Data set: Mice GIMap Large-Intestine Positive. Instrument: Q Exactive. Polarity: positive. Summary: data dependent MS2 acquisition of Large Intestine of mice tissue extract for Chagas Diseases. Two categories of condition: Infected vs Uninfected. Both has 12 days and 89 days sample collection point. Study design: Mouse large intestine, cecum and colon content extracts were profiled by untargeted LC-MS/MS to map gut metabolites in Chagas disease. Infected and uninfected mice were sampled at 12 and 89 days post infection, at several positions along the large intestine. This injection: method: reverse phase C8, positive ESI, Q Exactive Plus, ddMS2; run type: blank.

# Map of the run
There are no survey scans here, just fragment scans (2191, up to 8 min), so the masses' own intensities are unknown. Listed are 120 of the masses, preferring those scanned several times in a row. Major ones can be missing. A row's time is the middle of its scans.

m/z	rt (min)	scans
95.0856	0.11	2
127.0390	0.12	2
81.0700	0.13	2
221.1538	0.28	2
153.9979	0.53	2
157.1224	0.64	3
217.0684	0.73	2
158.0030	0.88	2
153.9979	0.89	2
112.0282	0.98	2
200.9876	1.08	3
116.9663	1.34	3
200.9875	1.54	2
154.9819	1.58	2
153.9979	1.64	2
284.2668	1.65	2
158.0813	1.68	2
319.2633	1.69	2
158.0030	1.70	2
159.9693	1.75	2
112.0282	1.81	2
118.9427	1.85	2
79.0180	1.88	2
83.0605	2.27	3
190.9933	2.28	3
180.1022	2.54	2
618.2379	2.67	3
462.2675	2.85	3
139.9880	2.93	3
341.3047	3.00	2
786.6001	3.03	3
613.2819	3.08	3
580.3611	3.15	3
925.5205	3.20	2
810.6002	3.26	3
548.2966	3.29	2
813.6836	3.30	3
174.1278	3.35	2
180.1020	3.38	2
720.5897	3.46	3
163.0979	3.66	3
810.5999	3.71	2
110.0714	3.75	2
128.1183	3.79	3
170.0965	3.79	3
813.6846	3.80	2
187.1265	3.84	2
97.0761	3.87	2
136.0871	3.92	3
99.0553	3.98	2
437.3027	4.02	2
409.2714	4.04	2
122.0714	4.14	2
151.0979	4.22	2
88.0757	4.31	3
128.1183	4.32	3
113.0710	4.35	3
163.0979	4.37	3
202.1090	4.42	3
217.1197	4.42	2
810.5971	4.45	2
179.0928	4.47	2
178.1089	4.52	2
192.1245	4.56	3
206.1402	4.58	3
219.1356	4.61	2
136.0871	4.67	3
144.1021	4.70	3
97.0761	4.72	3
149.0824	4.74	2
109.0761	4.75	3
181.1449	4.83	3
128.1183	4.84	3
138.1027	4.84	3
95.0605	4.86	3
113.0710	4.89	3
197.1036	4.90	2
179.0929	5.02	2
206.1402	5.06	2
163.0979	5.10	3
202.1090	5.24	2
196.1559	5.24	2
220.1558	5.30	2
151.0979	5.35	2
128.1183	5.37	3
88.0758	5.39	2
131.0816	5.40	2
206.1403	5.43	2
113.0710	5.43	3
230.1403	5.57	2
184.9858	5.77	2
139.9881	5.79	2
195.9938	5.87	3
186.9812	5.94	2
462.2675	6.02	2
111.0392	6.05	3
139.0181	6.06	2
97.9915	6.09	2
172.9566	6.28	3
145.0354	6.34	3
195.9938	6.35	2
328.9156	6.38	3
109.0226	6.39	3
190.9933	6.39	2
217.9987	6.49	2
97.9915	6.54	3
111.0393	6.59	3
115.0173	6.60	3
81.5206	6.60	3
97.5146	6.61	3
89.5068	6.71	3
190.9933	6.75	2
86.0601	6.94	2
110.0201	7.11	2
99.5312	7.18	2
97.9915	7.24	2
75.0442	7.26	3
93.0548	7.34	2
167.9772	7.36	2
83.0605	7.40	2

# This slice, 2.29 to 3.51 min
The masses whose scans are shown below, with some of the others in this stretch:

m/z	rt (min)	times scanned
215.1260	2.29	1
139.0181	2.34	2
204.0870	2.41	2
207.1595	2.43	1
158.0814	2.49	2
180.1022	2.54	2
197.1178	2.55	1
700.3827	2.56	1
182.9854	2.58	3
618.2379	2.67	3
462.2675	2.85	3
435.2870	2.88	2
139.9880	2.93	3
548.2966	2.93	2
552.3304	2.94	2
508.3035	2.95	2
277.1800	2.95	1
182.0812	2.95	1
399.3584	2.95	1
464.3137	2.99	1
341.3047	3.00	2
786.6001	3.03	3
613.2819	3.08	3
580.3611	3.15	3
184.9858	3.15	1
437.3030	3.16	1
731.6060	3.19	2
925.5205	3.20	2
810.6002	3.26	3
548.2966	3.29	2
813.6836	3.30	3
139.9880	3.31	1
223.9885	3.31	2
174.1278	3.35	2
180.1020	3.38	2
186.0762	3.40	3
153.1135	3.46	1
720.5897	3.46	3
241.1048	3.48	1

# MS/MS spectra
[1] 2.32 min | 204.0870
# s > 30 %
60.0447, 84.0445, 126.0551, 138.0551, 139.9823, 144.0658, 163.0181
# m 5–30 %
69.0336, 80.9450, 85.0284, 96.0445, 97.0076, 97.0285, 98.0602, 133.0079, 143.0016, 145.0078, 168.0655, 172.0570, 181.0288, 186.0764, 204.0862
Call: Likely N-acetylglucosamine, CC(=O)NC1C(O)OC(CO)C(O)C1O or a close isomer (C8H15NO6, [M+H-H2O]+). Class: Organooxygen compounds.
Peak formulas, by exact mass:
- 60.0447 C2H6NO+
- 69.0336 C4H5O+
- 84.0445 C4H6NO+
- 85.0284 C4H5O2+
- 96.0445 C5H6NO+
- 97.0285 C5H5O2+
- 98.0602 C5H8NO+
- 126.0551 C6H8NO2+
- 138.0551 C7H8NO2+
- 144.0658 C6H10NO3+
- 168.0655 C8H10NO3+
- 186.0764 C8H12NO4+
- 204.0862 C8H14NO5+ (precursor)
Possible structures (probability):
- N-acetylglucosamine, CC(=O)NC1C(O)OC(CO)C(O)C1O as [M+H-H2O]+, p=28%
- N-Acetyl-glucopyranosylamine, CC(=O)NC1OC(CO)C(O)C(O)C1O as [M+H-H2O]+, p=10%
- CC1=NC2C(O1)OC(CO)C(O)C2O as [M+H]+, p=4%
- none of these, p=58%

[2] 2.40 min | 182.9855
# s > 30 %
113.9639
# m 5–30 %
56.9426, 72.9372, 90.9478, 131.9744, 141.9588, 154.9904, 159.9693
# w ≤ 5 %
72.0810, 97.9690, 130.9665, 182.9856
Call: Reads as inorganic or metal-containing ion.

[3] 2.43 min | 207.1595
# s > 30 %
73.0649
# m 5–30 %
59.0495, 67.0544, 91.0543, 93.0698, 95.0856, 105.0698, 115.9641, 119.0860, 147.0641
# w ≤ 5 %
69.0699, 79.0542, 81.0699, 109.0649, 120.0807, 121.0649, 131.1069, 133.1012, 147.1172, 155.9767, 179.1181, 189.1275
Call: C10H23O4+; most likely C10H22O4 as [M+H]+. No structure assigned. Class: Organooxygen compounds.
Peak formulas, by exact mass:
- 59.0495 C3H7O+
- 67.0544 C5H7+
- 73.0649 C4H9O+
- 91.0543 C7H7+
- 93.0698 C7H9+
- 95.0856 C7H11+
- 105.0698 C8H9+
- 119.0860 C9H11+
Possible structures for C10H22O4 [M+H]+ (probability):
- COCC(C)OCC(C)OCC(C)O, p=41%
- 2-[2-(2-methoxypropoxy)propoxy]propan-1-ol, COC(C)COC(C)COC(C)CO, p=8%
- 3-[3-(3-methoxypropoxy)propoxy]propan-1-ol, COCCCOCCCOCCCO, p=5%
- none of these, p=46%

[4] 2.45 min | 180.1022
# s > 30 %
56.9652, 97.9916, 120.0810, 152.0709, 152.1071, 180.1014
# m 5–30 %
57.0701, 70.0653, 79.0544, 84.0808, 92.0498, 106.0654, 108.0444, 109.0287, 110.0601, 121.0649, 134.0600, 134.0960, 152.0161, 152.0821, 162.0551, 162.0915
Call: C10H14NO2+; most likely C10H13NO2 as [M+H]+. No structure assigned.
Peak formulas, by exact mass:
- 57.0701 C4H9+
- 70.0653 C4H8N+
- 79.0544 C6H7+
- 84.0808 C5H10N+
- 92.0498 C6H6N+
- 106.0654 C7H8N+
- 108.0444 C6H6NO+
- 109.0287 C6H5O2+
- 110.0601 C6H8NO+
- 120.0810 C8H10N+
- 121.0649 C8H9O+
- 134.0600 C8H8NO+
- 134.0960 C9H12N+
- 152.0709 C8H10NO2+
- 152.1071 C9H14NO+
- 162.0915 C10H12NO+
- 180.1014 C10H14NO2+ (precursor)
Possible structures for C10H13NO2 [M+H]+ (probability):
- fusaric acid, CCCCc1ccc(C(=O)O)nc1, p=15%
- none of these, p=85%

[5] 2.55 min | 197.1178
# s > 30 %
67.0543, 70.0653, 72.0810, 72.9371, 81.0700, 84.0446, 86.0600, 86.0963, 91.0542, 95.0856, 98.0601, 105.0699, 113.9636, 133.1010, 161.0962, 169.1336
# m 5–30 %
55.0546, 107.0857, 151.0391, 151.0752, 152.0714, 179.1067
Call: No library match. No formula scored well. Mass differences fit H2O to 179.1067, 2 H2O to 161.0962, C2H6O to 151.0752, CH2O2 + H2O to 133.1010. Small ions: 133.1010 C10H13+, 107.0857 C8H11+, 105.0699 C8H9+, 95.0856 C7H11+, 91.0542 C7H7+, 86.0963 C5H12N+, 81.0700 C6H9+, 72.0810 C4H10N+, 67.0543 C5H7+, 55.0546 C4H7+. Commonly read as 91.0542 (benzyl or tropylium), 86.0963 (leucine or isoleucine immonium), though other structures fit.

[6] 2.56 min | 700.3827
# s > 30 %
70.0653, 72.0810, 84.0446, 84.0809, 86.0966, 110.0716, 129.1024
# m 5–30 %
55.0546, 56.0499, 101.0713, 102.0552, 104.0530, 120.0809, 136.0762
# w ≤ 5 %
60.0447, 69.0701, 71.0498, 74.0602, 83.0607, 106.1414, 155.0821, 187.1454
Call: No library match. No formula scored well. Small ions: 136.0762 C8H10NO+, 129.1024 C6H13N2O+, 120.0809 C8H10N+, 110.0716 C5H8N3+, 102.0552 C4H8NO2+, 101.0713 C4H9N2O+, 86.0966 C5H12N+, 84.0809 C5H10N+, 84.0446 C4H6NO+, 72.0810 C4H10N+, 70.0653 C4H8N+, 56.0499 C3H6N+, 55.0546 C4H7+. Commonly read as 120.0809 (phenylalanine immonium), 110.0716 (histidine immonium), 86.0966 (leucine or isoleucine immonium), though other structures fit.

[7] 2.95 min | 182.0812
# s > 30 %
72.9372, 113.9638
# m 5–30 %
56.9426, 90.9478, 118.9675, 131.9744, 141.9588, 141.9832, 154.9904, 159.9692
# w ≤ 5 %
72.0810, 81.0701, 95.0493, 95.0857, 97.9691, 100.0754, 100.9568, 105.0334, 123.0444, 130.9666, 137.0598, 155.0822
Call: Best ion formula, uncertain: C9H12NO3+. Some main peaks are unassigned, so the spectrum may be mixed.

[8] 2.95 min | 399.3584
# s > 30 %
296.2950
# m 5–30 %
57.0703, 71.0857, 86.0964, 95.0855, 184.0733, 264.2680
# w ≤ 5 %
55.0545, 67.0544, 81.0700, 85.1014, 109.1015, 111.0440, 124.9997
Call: Likely pendecamaine, CCCCCCCCCCCCCCCC(=O)NCCC[N+](C)(C)CC(=O)[O-] or a close isomer (C23H46N2O3, [M+H]+).
Peak formulas, by exact mass:
- 57.0703 C4H9+
- 71.0857 C5H11+
- 81.0700 C6H9+
- 85.1014 C6H13+
- 86.0964 C5H12N+
- 95.0855 C7H11+
- 264.2680 C18H34N+
- 296.2950 C19H38NO+

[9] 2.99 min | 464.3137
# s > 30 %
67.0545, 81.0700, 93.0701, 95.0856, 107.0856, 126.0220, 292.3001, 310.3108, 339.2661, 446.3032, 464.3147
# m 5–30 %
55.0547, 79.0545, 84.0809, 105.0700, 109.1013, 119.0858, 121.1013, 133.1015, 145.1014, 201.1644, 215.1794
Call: A weak lead: LPE O-18:2, C23H46NO6P, [M+H]+.
Peak formulas, by exact mass:
- 55.0547 C4H7+
- 67.0545 C5H7+
- 79.0545 C6H7+
- 81.0700 C6H9+
- 84.0809 C5H10N+
- 93.0701 C7H9+
- 95.0856 C7H11+
- 105.0700 C8H9+
- 107.0856 C8H11+
- 109.1013 C8H13+
- 119.0858 C9H11+
- 121.1013 C9H13+
- 133.1015 C10H13+
- 145.1014 C11H13+
- 201.1644 C15H21+
- 215.1794 C16H23+
- 292.3001 C20H38N+
- 310.3108 C20H40NO+
- 339.2661 C17H40O4P+
- 446.3032 C23H45NO5P+
- 464.3147 C23H47NO6P+ (precursor)

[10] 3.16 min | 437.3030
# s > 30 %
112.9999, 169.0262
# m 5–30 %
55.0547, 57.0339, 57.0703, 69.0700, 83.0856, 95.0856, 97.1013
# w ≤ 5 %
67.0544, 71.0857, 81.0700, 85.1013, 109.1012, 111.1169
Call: C22H46O6P+; most likely C22H45O6P as [M+H]+. No structure assigned.
Peak formulas, by exact mass:
- 55.0547 C4H7+
- 57.0339 C3H5O+
- 57.0703 C4H9+
- 69.0700 C5H9+
- 71.0857 C5H11+
- 81.0700 C6H9+
- 83.0856 C6H11+
- 95.0856 C7H11+
- 97.1013 C7H13+
- 111.1169 C8H15+
- 112.9999 CH6O4P+
- 169.0262 C4H10O5P+
Possible structures for C22H45O6P [M+H]+ (probability):
- CCCCCCCCC=CCCCCCCCCOCC(O)COP(=O)(O)OC (in silico), p=18%
- none of these, p=82%

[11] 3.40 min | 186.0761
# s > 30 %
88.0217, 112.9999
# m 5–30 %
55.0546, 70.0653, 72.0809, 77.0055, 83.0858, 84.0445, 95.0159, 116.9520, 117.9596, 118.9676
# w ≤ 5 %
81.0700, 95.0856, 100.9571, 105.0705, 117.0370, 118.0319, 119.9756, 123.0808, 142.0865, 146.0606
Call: Composition C8H12NO4+; not identified further. This scan alone may not settle the call. Some main peaks are unassigned, so the spectrum may be mixed.

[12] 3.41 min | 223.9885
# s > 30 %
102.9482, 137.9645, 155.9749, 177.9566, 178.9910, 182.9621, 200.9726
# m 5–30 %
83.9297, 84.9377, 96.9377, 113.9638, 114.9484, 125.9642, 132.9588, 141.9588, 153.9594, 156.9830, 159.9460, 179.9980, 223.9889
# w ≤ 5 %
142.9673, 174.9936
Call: Reads as inorganic or metal-containing ion.

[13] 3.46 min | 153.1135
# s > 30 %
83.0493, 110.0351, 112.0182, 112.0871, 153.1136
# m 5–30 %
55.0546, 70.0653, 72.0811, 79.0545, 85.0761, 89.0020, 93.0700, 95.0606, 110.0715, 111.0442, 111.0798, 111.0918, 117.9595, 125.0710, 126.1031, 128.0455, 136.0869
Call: Composition C7H13N4+; not identified further.
Peak formulas, by exact mass:
- 55.0546 C4H7+
- 70.0653 C4H8N+
- 72.0811 C4H10N+
- 85.0761 C4H9N2+
- 95.0606 C5H7N2+
- 110.0715 C5H8N3+
- 111.0918 C6H11N2+
- 112.0871 C5H10N3+
- 126.1031 C6H12N3+
- 136.0869 C7H10N3+
- 153.1136 C7H13N4+ (precursor)

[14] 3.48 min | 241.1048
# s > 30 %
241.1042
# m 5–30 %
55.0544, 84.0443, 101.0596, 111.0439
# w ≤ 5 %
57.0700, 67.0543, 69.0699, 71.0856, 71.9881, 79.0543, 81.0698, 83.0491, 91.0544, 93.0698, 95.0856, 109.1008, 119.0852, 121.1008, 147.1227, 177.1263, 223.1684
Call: C10H18NaO5+; most likely C10H18O5 as [M+Na]+. No structure assigned.
Peak formulas, by exact mass:
- 55.0544 C4H7+
- 57.0700 C4H9+
- 67.0543 C5H7+
- 69.0699 C5H9+
- 71.0856 C5H11+
- 79.0543 C6H7+
- 81.0698 C6H9+
- 83.0491 C5H7O+
- 91.0544 C7H7+
- 93.0698 C7H9+
- 95.0856 C7H11+
- 101.0596 C5H9O2+
- 109.1008 C8H13+
- 111.0439 C6H7O2+
- 119.0852 C9H11+
- 121.1008 C9H13+
- 241.1042 C10H18NaO5+ (precursor)

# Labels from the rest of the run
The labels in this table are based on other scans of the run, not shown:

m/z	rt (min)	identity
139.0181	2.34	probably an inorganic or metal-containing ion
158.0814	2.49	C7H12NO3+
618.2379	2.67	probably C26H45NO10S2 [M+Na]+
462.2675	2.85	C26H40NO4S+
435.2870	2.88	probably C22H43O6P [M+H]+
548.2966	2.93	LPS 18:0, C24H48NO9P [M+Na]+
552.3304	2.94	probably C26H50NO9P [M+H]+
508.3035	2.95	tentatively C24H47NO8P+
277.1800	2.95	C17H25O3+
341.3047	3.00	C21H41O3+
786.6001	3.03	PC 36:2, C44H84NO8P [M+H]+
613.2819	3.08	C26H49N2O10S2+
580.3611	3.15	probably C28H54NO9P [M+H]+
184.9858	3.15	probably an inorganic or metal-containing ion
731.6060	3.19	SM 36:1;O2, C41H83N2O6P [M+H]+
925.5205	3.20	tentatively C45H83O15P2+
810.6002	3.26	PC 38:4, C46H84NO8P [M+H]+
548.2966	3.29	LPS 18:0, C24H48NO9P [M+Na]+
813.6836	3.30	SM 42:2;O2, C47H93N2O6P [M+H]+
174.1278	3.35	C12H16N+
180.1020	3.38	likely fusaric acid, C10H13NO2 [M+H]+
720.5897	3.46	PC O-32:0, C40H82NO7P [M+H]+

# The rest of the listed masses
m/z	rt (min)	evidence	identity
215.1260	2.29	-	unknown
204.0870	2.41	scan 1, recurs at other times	likely N-acetylglucosamine or an isomer, C8H15NO6 [M+H-H2O]+ (perhaps background, or a peak's tail)
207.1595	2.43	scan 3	probably C10H22O4 [M+H]+
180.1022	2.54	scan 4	probably C10H13NO2 [M+H]+
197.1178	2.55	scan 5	unknown
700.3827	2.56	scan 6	unknown
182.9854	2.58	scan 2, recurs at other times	probably an inorganic or metal-containing ion (perhaps background, or a peak's tail)
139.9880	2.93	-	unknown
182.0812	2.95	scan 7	tentatively C9H12NO3+ (the spectrum may be mixed)
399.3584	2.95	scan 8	likely pendecamaine or an isomer, C23H46N2O3 [M+H]+, usually a lab contaminant
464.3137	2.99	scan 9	tentatively LPE O-18:2, C23H46NO6P [M+H]+
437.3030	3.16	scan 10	probably C22H45O6P [M+H]+
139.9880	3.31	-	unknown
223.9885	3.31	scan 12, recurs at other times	probably an inorganic or metal-containing ion (perhaps background, or a peak's tail)
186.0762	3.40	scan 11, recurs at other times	probably C8H12NO4+ (the spectrum may be mixed) (perhaps background, or a peak's tail)
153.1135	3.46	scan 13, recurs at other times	C7H13N4+ (perhaps background, or a peak's tail)
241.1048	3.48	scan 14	probably C10H18O5 [M+Na]+